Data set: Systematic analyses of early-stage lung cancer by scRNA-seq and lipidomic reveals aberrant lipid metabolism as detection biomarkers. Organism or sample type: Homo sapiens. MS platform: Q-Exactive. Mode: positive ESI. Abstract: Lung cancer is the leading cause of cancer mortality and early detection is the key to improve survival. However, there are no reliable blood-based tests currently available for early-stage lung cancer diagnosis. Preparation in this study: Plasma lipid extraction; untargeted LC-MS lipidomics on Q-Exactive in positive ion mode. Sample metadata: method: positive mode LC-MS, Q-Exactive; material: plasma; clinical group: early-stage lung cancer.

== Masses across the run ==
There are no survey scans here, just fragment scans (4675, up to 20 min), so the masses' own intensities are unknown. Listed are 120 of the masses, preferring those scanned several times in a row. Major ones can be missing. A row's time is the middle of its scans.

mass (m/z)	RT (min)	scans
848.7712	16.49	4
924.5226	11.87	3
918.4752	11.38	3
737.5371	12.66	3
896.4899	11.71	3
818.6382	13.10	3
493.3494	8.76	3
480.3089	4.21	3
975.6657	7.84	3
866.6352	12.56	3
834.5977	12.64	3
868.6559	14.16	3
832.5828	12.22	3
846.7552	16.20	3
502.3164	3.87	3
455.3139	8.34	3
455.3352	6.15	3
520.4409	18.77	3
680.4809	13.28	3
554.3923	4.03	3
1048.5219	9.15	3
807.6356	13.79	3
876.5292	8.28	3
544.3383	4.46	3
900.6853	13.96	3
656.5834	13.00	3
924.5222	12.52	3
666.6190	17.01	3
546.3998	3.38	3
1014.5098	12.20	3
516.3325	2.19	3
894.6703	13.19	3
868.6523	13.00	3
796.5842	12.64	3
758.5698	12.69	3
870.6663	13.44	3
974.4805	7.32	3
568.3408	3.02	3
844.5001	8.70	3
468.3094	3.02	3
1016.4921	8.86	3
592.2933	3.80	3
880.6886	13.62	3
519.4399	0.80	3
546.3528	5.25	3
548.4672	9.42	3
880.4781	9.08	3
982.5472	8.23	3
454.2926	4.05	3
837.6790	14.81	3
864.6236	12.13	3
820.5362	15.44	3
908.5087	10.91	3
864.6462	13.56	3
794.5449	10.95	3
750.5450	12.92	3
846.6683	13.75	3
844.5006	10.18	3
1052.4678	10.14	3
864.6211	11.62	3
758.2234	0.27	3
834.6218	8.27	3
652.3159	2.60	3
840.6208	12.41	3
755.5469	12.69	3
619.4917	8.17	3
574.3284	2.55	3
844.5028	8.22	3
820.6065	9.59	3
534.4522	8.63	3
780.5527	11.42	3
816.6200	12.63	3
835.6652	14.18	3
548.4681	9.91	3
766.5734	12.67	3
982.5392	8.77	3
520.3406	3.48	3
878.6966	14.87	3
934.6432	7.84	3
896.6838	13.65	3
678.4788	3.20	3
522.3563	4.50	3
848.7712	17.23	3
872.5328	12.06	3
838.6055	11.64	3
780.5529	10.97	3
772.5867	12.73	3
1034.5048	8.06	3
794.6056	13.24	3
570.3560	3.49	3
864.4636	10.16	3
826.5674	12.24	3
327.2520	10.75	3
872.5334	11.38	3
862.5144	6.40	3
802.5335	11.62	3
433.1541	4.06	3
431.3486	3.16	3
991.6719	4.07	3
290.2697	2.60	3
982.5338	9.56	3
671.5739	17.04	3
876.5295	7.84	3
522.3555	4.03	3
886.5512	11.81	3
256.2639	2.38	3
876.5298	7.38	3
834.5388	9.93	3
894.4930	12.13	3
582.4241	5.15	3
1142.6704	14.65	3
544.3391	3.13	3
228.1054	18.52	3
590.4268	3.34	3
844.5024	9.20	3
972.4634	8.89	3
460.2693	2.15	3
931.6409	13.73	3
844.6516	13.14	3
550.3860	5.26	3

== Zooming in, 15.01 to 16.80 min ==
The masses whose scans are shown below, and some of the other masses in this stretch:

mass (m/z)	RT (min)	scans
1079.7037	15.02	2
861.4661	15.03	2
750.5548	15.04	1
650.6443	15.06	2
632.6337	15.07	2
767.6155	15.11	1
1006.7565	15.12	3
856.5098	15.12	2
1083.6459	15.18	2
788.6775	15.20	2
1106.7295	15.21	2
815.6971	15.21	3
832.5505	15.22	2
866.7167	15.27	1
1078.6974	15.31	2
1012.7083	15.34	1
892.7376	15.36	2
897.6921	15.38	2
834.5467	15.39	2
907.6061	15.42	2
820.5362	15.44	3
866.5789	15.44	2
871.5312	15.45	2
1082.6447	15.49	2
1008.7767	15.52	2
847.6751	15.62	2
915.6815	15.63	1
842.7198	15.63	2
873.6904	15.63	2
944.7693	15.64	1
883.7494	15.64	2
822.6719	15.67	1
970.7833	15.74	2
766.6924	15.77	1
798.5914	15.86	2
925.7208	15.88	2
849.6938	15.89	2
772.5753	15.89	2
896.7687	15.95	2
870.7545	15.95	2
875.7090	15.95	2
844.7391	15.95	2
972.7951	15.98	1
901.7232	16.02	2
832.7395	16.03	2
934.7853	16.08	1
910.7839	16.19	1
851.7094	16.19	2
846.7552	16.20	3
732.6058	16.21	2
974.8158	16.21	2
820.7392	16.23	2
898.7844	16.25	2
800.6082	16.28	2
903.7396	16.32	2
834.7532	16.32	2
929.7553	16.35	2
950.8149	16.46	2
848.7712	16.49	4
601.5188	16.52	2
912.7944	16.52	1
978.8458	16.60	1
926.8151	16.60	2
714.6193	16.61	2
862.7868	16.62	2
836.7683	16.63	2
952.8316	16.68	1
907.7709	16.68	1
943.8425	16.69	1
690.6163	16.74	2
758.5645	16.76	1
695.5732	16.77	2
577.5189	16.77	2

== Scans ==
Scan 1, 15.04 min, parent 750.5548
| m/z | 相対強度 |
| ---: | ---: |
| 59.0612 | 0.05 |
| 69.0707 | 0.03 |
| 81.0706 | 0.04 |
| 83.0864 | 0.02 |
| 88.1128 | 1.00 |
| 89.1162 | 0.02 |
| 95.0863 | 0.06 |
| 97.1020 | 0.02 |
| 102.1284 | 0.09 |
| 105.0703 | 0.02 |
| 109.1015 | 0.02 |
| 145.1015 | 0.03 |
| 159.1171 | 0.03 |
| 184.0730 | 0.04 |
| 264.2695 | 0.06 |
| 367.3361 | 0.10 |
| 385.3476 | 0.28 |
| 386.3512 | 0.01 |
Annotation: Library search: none. Tentative formulas, best first: C43H76NO9+, score 0.21. Fragments with one fitting formula: 102.1284 C6H16N+, 95.0863 C7H11+, 88.1128 C5H14N+.

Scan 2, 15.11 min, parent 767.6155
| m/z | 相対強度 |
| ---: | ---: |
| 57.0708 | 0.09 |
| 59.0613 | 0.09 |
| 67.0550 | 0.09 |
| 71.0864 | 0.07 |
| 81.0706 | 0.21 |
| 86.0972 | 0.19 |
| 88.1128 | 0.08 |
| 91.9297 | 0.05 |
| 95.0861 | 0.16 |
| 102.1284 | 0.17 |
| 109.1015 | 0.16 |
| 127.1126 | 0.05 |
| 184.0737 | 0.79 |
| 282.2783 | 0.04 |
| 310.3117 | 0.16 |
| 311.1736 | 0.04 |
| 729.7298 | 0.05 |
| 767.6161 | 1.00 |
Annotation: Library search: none. Formula: undetermined. Fragments with one fitting formula: 109.1015 C8H13+, 102.1284 C6H16N+, 95.0861 C7H11+, 88.1128 C5H14N+, 86.0972 C5H12N+, 81.0706 C6H9+, 71.0864 C5H11+, 67.0550 C5H7+, 59.0613 C2H7N2+, 57.0708 C4H9+.

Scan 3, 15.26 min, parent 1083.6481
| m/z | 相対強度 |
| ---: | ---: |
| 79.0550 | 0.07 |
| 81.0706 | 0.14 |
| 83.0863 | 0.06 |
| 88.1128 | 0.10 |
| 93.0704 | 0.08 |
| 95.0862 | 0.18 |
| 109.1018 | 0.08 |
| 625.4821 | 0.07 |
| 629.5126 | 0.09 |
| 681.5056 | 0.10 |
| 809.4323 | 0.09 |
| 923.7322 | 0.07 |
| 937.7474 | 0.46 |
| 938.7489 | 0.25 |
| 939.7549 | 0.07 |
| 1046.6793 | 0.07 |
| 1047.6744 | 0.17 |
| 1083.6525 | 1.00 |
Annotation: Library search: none. Formula: undetermined. Precursor loses HCl to 1047.6744. Fragments with one fitting formula: 109.1018 C8H13+, 95.0862 C7H11+, 93.0704 C7H9+, 88.1128 C5H14N+, 83.0863 C6H11+, 81.0706 C6H9+, 79.0550 C6H7+.

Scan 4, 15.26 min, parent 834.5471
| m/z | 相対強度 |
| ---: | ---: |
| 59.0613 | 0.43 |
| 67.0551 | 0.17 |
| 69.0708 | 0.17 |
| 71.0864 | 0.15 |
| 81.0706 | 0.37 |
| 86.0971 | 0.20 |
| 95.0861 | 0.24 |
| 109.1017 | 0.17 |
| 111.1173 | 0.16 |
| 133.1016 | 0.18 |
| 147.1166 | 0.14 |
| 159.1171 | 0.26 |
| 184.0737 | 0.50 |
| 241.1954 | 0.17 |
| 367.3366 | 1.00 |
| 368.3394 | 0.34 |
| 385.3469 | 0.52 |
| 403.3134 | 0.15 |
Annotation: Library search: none. Formula: undetermined. Fragments with one fitting formula: 133.1016 C10H13+, 111.1173 C8H15+, 109.1017 C8H13+, 95.0861 C7H11+, 86.0971 C5H12N+, 81.0706 C6H9+, 71.0864 C5H11+, 69.0708 C5H9+, 67.0551 C5H7+, 59.0613 C2H7N2+.

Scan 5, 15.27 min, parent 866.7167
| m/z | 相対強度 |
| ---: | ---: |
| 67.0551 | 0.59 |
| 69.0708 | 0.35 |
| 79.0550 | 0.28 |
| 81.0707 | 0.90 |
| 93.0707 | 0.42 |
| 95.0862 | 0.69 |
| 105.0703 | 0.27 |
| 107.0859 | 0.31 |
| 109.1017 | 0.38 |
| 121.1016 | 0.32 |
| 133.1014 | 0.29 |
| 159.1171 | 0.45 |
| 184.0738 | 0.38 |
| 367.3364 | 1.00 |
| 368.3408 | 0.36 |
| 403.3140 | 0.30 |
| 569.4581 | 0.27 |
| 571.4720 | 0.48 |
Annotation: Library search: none. Formula: undetermined. Fragments with one fitting formula: 121.1016 C9H13+, 109.1017 C8H13+, 107.0859 C8H11+, 105.0703 C8H9+, 95.0862 C7H11+, 93.0707 C7H9+, 81.0707 C6H9+, 79.0550 C6H7+, 69.0708 C5H9+, 67.0551 C5H7+.

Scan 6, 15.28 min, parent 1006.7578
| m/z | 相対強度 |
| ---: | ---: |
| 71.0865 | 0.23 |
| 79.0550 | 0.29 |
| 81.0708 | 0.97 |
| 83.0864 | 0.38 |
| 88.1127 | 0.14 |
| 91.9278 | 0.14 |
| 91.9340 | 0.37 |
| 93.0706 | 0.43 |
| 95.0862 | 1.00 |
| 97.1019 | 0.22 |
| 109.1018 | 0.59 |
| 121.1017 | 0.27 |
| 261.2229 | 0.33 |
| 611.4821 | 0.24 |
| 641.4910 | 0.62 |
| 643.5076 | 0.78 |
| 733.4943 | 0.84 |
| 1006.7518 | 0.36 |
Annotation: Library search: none. Formula: undetermined. Fragments with one fitting formula: 121.1017 C9H13+, 109.1018 C8H13+, 97.1019 C7H13+, 95.0862 C7H11+, 93.0706 C7H9+, 88.1127 C5H14N+, 83.0864 C6H11+, 81.0708 C6H9+, 79.0550 C6H7+, 71.0865 C5H11+.

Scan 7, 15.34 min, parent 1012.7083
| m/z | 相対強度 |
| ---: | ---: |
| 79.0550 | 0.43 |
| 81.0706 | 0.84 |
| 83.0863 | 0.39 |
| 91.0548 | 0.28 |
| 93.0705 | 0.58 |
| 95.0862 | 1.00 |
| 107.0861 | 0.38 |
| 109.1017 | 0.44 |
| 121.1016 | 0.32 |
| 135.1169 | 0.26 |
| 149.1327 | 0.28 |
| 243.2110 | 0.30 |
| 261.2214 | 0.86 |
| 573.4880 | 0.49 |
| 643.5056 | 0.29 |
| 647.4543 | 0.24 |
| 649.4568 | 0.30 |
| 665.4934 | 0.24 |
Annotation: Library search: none. Formula: undetermined. Fragments with one fitting formula: 121.1016 C9H13+, 109.1017 C8H13+, 107.0861 C8H11+, 95.0862 C7H11+, 93.0705 C7H9+, 91.0548 C7H7+, 83.0863 C6H11+, 81.0706 C6H9+, 79.0550 C6H7+. Commonly read as 91.0548 (benzyl or tropylium), though other structures fit.

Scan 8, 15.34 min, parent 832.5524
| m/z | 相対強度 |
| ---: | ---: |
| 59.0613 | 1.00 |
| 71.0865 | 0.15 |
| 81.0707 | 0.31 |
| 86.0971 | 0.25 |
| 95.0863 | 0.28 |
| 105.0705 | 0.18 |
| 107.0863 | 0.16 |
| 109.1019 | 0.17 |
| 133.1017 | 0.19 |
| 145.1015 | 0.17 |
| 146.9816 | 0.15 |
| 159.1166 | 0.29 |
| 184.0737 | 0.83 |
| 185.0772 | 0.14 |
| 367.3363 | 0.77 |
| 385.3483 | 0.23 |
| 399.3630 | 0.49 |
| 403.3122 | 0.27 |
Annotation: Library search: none. Formula: undetermined. Fragments with one fitting formula: 145.1015 C11H13+, 133.1017 C10H13+, 109.1019 C8H13+, 107.0863 C8H11+, 105.0705 C8H9+, 95.0863 C7H11+, 86.0971 C5H12N+, 81.0707 C6H9+, 71.0865 C5H11+, 59.0613 C2H7N2+.

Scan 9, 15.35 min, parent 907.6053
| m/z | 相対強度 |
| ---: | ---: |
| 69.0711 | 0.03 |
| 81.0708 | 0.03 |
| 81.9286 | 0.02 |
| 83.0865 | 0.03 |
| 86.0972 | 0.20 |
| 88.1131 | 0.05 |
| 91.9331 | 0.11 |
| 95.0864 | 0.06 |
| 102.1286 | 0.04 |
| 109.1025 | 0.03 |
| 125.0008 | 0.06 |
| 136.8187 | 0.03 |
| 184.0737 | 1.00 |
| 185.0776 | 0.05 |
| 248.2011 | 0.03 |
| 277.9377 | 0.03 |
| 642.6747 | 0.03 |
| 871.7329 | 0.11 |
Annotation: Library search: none. Formula: undetermined. Fragments with one fitting formula: 95.0864 C7H11+, 88.1131 C5H14N+, 86.0972 C5H12N+.

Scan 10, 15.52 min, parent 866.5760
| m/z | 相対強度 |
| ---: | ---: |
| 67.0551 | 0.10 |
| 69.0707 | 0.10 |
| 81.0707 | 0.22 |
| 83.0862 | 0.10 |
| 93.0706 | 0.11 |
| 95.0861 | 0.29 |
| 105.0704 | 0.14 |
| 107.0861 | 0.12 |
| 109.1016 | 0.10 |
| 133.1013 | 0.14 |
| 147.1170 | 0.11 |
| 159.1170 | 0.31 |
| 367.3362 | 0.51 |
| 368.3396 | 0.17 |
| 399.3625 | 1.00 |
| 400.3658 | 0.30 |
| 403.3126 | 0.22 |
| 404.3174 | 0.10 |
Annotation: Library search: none. Formula: undetermined. Fragments with one fitting formula: 109.1016 C8H13+, 107.0861 C8H11+, 105.0704 C8H9+, 95.0861 C7H11+, 93.0706 C7H9+, 83.0862 C6H11+, 81.0707 C6H9+, 69.0707 C5H9+, 67.0551 C5H7+.

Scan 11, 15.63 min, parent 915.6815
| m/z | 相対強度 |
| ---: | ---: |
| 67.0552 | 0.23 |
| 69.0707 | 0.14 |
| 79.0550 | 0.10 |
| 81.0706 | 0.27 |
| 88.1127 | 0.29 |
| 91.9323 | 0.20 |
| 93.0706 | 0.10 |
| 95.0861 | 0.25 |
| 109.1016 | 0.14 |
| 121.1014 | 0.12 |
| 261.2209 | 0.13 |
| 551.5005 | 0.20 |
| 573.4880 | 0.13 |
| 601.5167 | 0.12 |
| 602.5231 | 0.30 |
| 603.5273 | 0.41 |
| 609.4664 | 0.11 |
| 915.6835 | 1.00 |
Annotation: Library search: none. Formula: undetermined. Fragments with one fitting formula: 109.1016 C8H13+, 95.0861 C7H11+, 93.0706 C7H9+, 88.1127 C5H14N+, 81.0706 C6H9+, 79.0550 C6H7+, 69.0707 C5H9+, 67.0552 C5H7+.

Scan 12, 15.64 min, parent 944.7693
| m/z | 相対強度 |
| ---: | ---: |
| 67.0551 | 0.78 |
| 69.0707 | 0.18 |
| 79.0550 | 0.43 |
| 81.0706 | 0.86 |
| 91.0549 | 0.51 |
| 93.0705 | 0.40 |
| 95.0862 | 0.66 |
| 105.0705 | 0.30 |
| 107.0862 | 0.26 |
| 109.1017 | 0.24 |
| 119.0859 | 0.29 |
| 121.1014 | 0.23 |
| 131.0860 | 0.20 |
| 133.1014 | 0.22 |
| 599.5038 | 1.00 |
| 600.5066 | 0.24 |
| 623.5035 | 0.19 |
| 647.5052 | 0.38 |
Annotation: Ion formula C61H102NO6+; adduct and structure open.
Assigned peaks: 67.0551 C5H7+; 69.0707 C5H9+; 79.0550 C6H7+; 81.0706 C6H9+; 91.0549 C7H7+; 93.0705 C7H9+; 95.0862 C7H11+; 105.0705 C8H9+; 107.0862 C8H11+; 109.1017 C8H13+; 119.0859 C9H11+; 121.1014 C9H13+; 131.0860 C10H11+; 133.1014 C10H13+; 599.5038 C39H67O4+; 623.5035 C41H67O4+; 647.5052 C43H67O4+

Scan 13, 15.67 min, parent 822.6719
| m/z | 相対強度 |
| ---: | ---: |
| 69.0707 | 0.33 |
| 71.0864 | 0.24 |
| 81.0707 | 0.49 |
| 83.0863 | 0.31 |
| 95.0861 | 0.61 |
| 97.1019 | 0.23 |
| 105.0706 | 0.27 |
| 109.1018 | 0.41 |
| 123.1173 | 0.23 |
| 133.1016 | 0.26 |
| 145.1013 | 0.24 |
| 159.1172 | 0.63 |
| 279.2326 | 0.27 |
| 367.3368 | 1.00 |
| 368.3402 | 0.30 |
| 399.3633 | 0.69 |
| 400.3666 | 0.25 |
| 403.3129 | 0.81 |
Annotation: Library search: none. Formula: undetermined. Fragments with one fitting formula: 133.1016 C10H13+, 123.1173 C9H15+, 109.1018 C8H13+, 105.0706 C8H9+, 97.1019 C7H13+, 95.0861 C7H11+, 83.0863 C6H11+, 81.0707 C6H9+, 71.0864 C5H11+, 69.0707 C5H9+.

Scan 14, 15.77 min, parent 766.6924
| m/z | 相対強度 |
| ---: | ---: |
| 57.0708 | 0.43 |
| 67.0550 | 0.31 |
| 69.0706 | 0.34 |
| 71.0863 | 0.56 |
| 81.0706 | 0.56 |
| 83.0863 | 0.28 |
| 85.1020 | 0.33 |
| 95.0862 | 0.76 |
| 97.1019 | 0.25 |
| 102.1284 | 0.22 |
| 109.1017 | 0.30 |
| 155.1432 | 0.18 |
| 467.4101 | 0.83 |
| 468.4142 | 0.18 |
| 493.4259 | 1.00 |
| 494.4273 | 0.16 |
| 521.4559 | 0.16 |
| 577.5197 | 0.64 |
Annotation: Ion formula C47H92NO6+; adduct and structure open.
Assigned peaks: 57.0708 C4H9+; 67.0550 C5H7+; 69.0706 C5H9+; 71.0863 C5H11+; 81.0706 C6H9+; 83.0863 C6H11+; 85.1020 C6H13+; 95.0862 C7H11+; 97.1019 C7H13+; 109.1017 C8H13+; 155.1432 C10H19O+; 467.4101 C29H55O4+; 493.4259 C31H57O4+; 521.4559 C33H61O4+; 577.5197 C37H69O4+

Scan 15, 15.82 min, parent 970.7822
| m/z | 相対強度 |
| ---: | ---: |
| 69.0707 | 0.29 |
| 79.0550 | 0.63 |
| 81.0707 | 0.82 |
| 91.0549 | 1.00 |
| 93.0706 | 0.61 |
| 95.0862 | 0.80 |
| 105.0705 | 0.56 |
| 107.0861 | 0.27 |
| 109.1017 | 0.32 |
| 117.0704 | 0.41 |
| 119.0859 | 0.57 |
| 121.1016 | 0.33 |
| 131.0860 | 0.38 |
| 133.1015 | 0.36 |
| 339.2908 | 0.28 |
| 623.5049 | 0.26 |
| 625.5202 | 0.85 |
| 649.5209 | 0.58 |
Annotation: [M+NH4]+ of TG 60:11, C63H100O6 (rule-based lipid annotation).
Assigned peaks: 69.0707 C5H9+; 79.0550 C6H7+; 81.0707 C6H9+; 91.0549 C7H7+; 93.0706 C7H9+; 95.0862 C7H11+; 105.0705 C8H9+; 107.0861 C8H11+; 109.1017 C8H13+; 117.0704 C9H9+; 119.0859 C9H11+; 121.1016 C9H13+; 131.0860 C10H11+; 133.1015 C10H13+; 339.2908 C21H39O3+; 623.5049 C41H67O4+; 625.5202 C41H69O4+; 649.5209 C43H69O4+

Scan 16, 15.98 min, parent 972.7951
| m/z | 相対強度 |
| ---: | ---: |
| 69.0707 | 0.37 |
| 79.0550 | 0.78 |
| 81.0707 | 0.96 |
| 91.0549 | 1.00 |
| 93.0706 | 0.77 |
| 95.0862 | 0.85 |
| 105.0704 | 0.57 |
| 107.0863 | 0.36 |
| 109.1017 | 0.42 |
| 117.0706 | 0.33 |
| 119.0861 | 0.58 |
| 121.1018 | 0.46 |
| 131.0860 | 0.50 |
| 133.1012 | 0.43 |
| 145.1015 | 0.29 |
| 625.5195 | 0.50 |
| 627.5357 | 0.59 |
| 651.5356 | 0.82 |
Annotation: Ion formula C63H106NO6+; adduct and structure open.
Assigned peaks: 69.0707 C5H9+; 79.0550 C6H7+; 81.0707 C6H9+; 91.0549 C7H7+; 93.0706 C7H9+; 95.0862 C7H11+; 105.0704 C8H9+; 107.0863 C8H11+; 109.1017 C8H13+; 117.0706 C9H9+; 119.0861 C9H11+; 121.1018 C9H13+; 131.0860 C10H11+; 133.1012 C10H13+; 145.1015 C11H13+; 625.5195 C41H69O4+; 627.5357 C41H71O4+; 651.5356 C43H71O4+

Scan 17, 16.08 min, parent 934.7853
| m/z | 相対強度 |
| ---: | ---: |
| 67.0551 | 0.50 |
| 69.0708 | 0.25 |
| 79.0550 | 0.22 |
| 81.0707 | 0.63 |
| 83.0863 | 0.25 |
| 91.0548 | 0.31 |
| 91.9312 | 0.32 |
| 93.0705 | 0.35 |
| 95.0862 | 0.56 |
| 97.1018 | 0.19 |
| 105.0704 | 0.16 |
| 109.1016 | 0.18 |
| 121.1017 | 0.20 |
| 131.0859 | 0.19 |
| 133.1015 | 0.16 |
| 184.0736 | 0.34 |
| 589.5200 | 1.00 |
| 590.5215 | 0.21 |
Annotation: Level 4: C60H104NO6+.
Assigned peaks: 67.0551 C5H7+; 69.0708 C5H9+; 79.0550 C6H7+; 81.0707 C6H9+; 83.0863 C6H11+; 91.0548 C7H7+; 93.0705 C7H9+; 95.0862 C7H11+; 97.1018 C7H13+; 105.0704 C8H9+; 109.1016 C8H13+; 121.1017 C9H13+; 131.0859 C10H11+; 133.1015 C10H13+; 589.5200 C38H69O4+

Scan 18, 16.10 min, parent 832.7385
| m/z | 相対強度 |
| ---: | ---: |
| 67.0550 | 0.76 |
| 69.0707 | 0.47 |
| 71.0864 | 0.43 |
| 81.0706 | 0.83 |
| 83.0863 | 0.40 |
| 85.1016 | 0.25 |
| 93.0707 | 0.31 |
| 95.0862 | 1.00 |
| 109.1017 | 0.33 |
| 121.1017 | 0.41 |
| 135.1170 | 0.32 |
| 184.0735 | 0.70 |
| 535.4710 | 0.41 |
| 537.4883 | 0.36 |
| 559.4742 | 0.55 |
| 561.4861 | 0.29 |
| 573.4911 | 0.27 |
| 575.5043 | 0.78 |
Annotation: The ion is best explained as C52H98NO6+.
Assigned peaks: 67.0550 C5H7+; 69.0707 C5H9+; 71.0864 C5H11+; 81.0706 C6H9+; 83.0863 C6H11+; 85.1016 C6H13+; 93.0707 C7H9+; 95.0862 C7H11+; 109.1017 C8H13+; 121.1017 C9H13+; 135.1170 C10H15+; 535.4710 C34H63O4+; 537.4883 C34H65O4+; 559.4742 C36H63O4+; 561.4861 C36H65O4+; 573.4911 C37H65O4+; 575.5043 C37H67O4+

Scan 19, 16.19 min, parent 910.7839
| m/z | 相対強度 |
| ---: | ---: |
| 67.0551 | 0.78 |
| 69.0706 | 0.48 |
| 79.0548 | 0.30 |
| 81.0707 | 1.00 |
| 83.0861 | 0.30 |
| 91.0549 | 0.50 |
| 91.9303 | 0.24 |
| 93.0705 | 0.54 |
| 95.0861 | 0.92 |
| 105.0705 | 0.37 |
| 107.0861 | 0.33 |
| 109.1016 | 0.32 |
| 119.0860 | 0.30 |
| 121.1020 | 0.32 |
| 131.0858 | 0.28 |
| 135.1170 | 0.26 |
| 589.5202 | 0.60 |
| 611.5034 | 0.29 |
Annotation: Ion C58H104NO6+, likely [M+NH4]+ of C58H100O6; structure open.
Assigned peaks: 67.0551 C5H7+; 69.0706 C5H9+; 79.0548 C6H7+; 81.0707 C6H9+; 83.0861 C6H11+; 91.0549 C7H7+; 93.0705 C7H9+; 95.0861 C7H11+; 105.0705 C8H9+; 107.0861 C8H11+; 109.1016 C8H13+; 119.0860 C9H11+; 121.1020 C9H13+; 131.0858 C10H11+; 135.1170 C10H15+; 589.5202 C38H69O4+; 611.5034 C40H67O4+

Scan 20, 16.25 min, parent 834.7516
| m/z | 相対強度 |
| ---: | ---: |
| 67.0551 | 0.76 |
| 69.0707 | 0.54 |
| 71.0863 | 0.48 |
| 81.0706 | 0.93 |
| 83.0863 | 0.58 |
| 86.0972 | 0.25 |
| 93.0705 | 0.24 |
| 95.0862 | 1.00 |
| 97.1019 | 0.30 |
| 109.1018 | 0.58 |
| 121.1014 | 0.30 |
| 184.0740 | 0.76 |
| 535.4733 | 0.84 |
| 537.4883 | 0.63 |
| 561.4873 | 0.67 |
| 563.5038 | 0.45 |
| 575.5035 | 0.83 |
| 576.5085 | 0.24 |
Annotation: Formula only (level 4): ion C52H100NO6+; adduct uncertain.
Assigned peaks: 67.0551 C5H7+; 69.0707 C5H9+; 71.0863 C5H11+; 81.0706 C6H9+; 83.0863 C6H11+; 86.0972 C5H12N+; 93.0705 C7H9+; 95.0862 C7H11+; 97.1019 C7H13+; 109.1018 C8H13+; 121.1014 C9H13+; 535.4733 C34H63O4+; 537.4883 C34H65O4+; 561.4873 C36H65O4+; 563.5038 C36H67O4+; 575.5035 C37H67O4+

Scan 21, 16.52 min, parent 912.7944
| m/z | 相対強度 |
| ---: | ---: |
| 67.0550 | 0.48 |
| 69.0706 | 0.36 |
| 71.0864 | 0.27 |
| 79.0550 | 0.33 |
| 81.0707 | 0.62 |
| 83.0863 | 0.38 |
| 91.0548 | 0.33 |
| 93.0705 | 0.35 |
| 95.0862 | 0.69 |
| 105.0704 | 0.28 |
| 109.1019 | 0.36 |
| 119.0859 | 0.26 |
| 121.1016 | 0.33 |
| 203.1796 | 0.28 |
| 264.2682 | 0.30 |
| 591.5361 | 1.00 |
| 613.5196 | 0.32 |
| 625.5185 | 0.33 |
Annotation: Ion formula C58H106NO6+; adduct and structure open. Class: Glycerolipids.
Assigned peaks: 67.0550 C5H7+; 69.0706 C5H9+; 71.0864 C5H11+; 79.0550 C6H7+; 81.0707 C6H9+; 83.0863 C6H11+; 91.0548 C7H7+; 93.0705 C7H9+; 95.0862 C7H11+; 105.0704 C8H9+; 109.1019 C8H13+; 119.0859 C9H11+; 121.1016 C9H13+; 203.1796 C15H23+; 264.2682 C18H34N+; 591.5361 C38H71O4+; 613.5196 C40H69O4+; 625.5185 C41H69O4+

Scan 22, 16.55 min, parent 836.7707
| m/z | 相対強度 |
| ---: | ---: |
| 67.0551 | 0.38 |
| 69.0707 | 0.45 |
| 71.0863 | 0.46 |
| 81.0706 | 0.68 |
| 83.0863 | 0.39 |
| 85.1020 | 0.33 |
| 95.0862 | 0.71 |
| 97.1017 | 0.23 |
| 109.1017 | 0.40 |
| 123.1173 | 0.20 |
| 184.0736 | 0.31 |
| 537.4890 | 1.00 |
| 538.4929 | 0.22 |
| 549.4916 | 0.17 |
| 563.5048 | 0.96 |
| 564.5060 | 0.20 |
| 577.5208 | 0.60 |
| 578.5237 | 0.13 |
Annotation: The ion is best explained as C52H102NO6+.
Assigned peaks: 67.0551 C5H7+; 69.0707 C5H9+; 71.0863 C5H11+; 81.0706 C6H9+; 83.0863 C6H11+; 85.1020 C6H13+; 95.0862 C7H11+; 97.1017 C7H13+; 109.1017 C8H13+; 123.1173 C9H15+; 537.4890 C34H65O4+; 549.4916 C35H65O4+; 563.5048 C36H67O4+; 577.5208 C37H69O4+

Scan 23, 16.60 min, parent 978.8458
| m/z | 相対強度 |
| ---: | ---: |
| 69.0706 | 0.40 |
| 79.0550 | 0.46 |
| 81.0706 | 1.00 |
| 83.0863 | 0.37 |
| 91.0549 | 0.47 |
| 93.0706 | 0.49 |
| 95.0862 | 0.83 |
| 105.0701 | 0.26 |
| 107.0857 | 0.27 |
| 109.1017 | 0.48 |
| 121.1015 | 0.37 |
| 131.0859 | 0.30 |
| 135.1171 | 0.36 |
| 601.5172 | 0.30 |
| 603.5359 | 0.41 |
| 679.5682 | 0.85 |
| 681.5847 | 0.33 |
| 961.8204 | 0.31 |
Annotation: Ion formula C63H112NO6+; adduct and structure open.
Assigned peaks: 69.0706 C5H9+; 79.0550 C6H7+; 81.0706 C6H9+; 83.0863 C6H11+; 91.0549 C7H7+; 93.0706 C7H9+; 95.0862 C7H11+; 105.0701 C8H9+; 107.0857 C8H11+; 109.1017 C8H13+; 121.1015 C9H13+; 131.0859 C10H11+; 135.1171 C10H15+; 603.5359 C39H71O4+; 679.5682 C45H75O4+; 681.5847 C45H77O4+; 961.8204 C63H109O6+ loss of NH3

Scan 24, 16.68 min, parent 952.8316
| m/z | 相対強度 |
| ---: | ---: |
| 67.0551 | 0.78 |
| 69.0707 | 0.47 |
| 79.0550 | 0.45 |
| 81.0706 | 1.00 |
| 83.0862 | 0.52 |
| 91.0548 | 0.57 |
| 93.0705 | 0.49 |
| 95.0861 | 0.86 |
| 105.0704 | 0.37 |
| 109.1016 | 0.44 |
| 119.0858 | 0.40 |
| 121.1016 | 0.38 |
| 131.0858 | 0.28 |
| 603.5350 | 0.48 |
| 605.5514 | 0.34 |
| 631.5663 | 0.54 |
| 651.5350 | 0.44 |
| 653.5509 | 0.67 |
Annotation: [M+NH4]+ of TG 58:6, C61H106O6 (rule-based lipid annotation).
Assigned peaks: 67.0551 C5H7+; 69.0707 C5H9+; 79.0550 C6H7+; 81.0706 C6H9+; 83.0862 C6H11+; 91.0548 C7H7+; 93.0705 C7H9+; 95.0861 C7H11+; 105.0704 C8H9+; 109.1016 C8H13+; 119.0858 C9H11+; 121.1016 C9H13+; 131.0858 C10H11+; 603.5350 C39H71O4+; 605.5514 C39H73O4+; 631.5663 C41H75O4+; 651.5350 C43H71O4+; 653.5509 C43H73O4+

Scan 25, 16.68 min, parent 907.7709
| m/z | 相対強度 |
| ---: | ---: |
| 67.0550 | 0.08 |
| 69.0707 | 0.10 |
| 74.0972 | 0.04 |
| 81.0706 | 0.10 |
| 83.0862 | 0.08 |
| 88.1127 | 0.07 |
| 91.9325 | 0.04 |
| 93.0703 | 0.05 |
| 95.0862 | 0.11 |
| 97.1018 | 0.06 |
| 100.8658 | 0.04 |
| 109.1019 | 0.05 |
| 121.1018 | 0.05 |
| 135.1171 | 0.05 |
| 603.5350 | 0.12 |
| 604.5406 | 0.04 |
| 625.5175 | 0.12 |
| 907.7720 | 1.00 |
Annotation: Ion C57H104NaO6+, likely [M+Na]+ of C57H104O6; structure open.
Assigned peaks: 67.0550 C5H7+; 69.0707 C5H9+; 81.0706 C6H9+; 83.0862 C6H11+; 93.0703 C7H9+; 95.0862 C7H11+; 97.1018 C7H13+; 109.1019 C8H13+; 121.1018 C9H13+; 135.1171 C10H15+; 907.7720 C57H104NaO6+ (precursor)

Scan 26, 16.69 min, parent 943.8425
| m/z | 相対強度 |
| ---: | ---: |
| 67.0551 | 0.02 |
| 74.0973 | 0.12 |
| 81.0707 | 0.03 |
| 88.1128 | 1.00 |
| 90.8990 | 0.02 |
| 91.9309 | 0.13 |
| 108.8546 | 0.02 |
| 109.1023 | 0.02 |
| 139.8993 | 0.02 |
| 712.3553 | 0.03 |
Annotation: Ion formula C59H111N2O6+; adduct and structure open. Another ion of the same compound would help confirm this.
Assigned peaks: 74.0973 C4H12N+; 88.1128 C5H14N+

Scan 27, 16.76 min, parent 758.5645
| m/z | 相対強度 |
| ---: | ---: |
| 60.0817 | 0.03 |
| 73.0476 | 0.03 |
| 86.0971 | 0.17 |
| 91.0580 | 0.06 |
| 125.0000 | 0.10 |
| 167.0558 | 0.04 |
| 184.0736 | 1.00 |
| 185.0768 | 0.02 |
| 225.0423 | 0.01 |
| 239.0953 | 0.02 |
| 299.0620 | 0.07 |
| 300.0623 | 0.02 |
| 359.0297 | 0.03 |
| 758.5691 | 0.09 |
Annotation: [M+H]+ of PC 34:2, C42H80NO8P.
Assigned peaks: 86.0971 C5H12N+; 125.0000 C2H6O4P+; 184.0736 C5H15NO4P+; 758.5691 C42H81NO8P+ (precursor)

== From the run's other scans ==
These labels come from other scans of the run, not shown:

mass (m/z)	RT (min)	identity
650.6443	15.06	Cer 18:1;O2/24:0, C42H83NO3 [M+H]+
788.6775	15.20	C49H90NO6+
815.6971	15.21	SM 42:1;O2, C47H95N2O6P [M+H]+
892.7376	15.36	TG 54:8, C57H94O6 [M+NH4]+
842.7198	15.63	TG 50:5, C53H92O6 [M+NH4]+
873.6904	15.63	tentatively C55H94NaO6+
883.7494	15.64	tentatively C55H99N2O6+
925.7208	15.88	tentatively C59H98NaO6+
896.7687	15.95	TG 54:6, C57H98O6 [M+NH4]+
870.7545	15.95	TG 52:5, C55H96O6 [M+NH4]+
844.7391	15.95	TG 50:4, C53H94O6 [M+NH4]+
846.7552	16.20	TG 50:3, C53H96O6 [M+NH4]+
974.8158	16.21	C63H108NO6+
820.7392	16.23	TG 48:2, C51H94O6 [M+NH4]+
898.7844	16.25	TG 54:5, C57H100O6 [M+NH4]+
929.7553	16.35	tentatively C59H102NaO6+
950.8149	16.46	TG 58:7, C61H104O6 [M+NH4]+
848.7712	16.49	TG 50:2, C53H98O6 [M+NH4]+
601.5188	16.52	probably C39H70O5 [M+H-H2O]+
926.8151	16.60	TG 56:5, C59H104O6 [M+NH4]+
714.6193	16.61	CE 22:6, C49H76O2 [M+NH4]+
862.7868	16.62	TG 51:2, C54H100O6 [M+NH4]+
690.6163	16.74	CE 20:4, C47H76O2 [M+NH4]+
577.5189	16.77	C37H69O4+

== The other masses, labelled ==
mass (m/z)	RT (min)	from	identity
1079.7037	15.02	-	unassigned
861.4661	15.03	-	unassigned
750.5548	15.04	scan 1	unassigned
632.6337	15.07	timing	probably [M+H-H2O]+ of the molecule that gives 650.6443 (Cer 18:1;O2/24:0)
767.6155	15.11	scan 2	unassigned
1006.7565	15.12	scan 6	unassigned
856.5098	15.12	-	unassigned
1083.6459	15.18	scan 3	unassigned
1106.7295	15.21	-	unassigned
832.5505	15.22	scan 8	unassigned
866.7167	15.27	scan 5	unassigned
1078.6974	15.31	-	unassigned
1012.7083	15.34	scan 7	unassigned
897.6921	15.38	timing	probably [M+Na]+ of the molecule that gives 892.7376 (TG 54:8)
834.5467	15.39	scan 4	unassigned
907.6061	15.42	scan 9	unassigned
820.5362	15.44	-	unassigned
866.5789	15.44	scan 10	unassigned
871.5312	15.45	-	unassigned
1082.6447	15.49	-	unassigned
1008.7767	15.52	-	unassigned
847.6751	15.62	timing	probably [M+Na]+ of the molecule that gives 842.7198 (TG 50:5)
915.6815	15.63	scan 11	unassigned
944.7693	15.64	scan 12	C61H102NO6+
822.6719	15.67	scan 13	unassigned
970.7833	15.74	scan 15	TG 60:11, C63H100O6 [M+NH4]+
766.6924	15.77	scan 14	C47H92NO6+
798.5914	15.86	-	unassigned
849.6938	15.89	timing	probably [M+Na]+ of the molecule that gives 844.7391 (TG 50:4)
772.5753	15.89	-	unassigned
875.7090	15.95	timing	probably [M+Na]+ of the molecule that gives 870.7545 (TG 52:5)
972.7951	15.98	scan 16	C63H106NO6+
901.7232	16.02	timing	probably [M+Na]+ of the molecule that gives 896.7687 (TG 54:6)
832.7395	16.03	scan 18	C52H98NO6+
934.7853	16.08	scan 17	C60H104NO6+
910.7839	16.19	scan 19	probably C58H100O6 [M+NH4]+
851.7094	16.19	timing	probably [M+Na]+ of the molecule that gives 846.7552 (TG 50:3)
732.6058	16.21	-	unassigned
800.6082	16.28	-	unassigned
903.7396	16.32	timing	probably [M+Na]+ of the molecule that gives 898.7844 (TG 54:5)
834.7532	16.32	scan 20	C52H100NO6+
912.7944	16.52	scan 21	C58H106NO6+
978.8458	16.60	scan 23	C63H112NO6+
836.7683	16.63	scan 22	C52H102NO6+
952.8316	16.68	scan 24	TG 58:6, C61H106O6 [M+NH4]+
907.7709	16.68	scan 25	probably C57H104O6 [M+Na]+
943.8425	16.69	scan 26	probably C59H111N2O6+
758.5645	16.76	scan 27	PC 34:2, C42H80NO8P [M+H]+
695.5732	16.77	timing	probably [M+Na]+ of the molecule that gives 690.6163 (CE 20:4)

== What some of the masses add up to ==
- At 15.06 min, 2 masses probably come from one molecule, Cer 18:1;O2/24:0 (C42H83NO3): 650.6443 [M+H]+ and 632.6337 [M+H-H2O]+.
- At 15.36 min, 2 masses probably come from one molecule, TG 54:8 (C57H94O6): 892.7376 [M+NH4]+ and 897.6921 [M+Na]+.
- At 15.63 min, 2 masses probably come from one molecule, TG 50:5 (C53H92O6): 842.7198 [M+NH4]+ and 847.6751 [M+Na]+.
- At 15.95 min, 2 masses probably come from one molecule, TG 54:6 (C57H98O6): 896.7687 [M+NH4]+ and 901.7232 [M+Na]+.
- At 15.95 min, 2 masses probably come from one molecule, TG 52:5 (C55H96O6): 870.7545 [M+NH4]+ and 875.7090 [M+Na]+.
- At 15.95 min, 2 masses probably come from one molecule, TG 50:4 (C53H94O6): 844.7391 [M+NH4]+ and 849.6938 [M+Na]+.
- At 16.20 min, 2 masses probably come from one molecule, TG 50:3 (C53H96O6): 846.7552 [M+NH4]+ and 851.7094 [M+Na]+.
- At 16.25 min, 2 masses probably come from one molecule, TG 54:5 (C57H100O6): 898.7844 [M+NH4]+ and 903.7396 [M+Na]+.
- At 16.74 min, 2 masses probably come from one molecule, CE 20:4 (C47H76O2): 690.6163 [M+NH4]+ and 695.5732 [M+Na]+.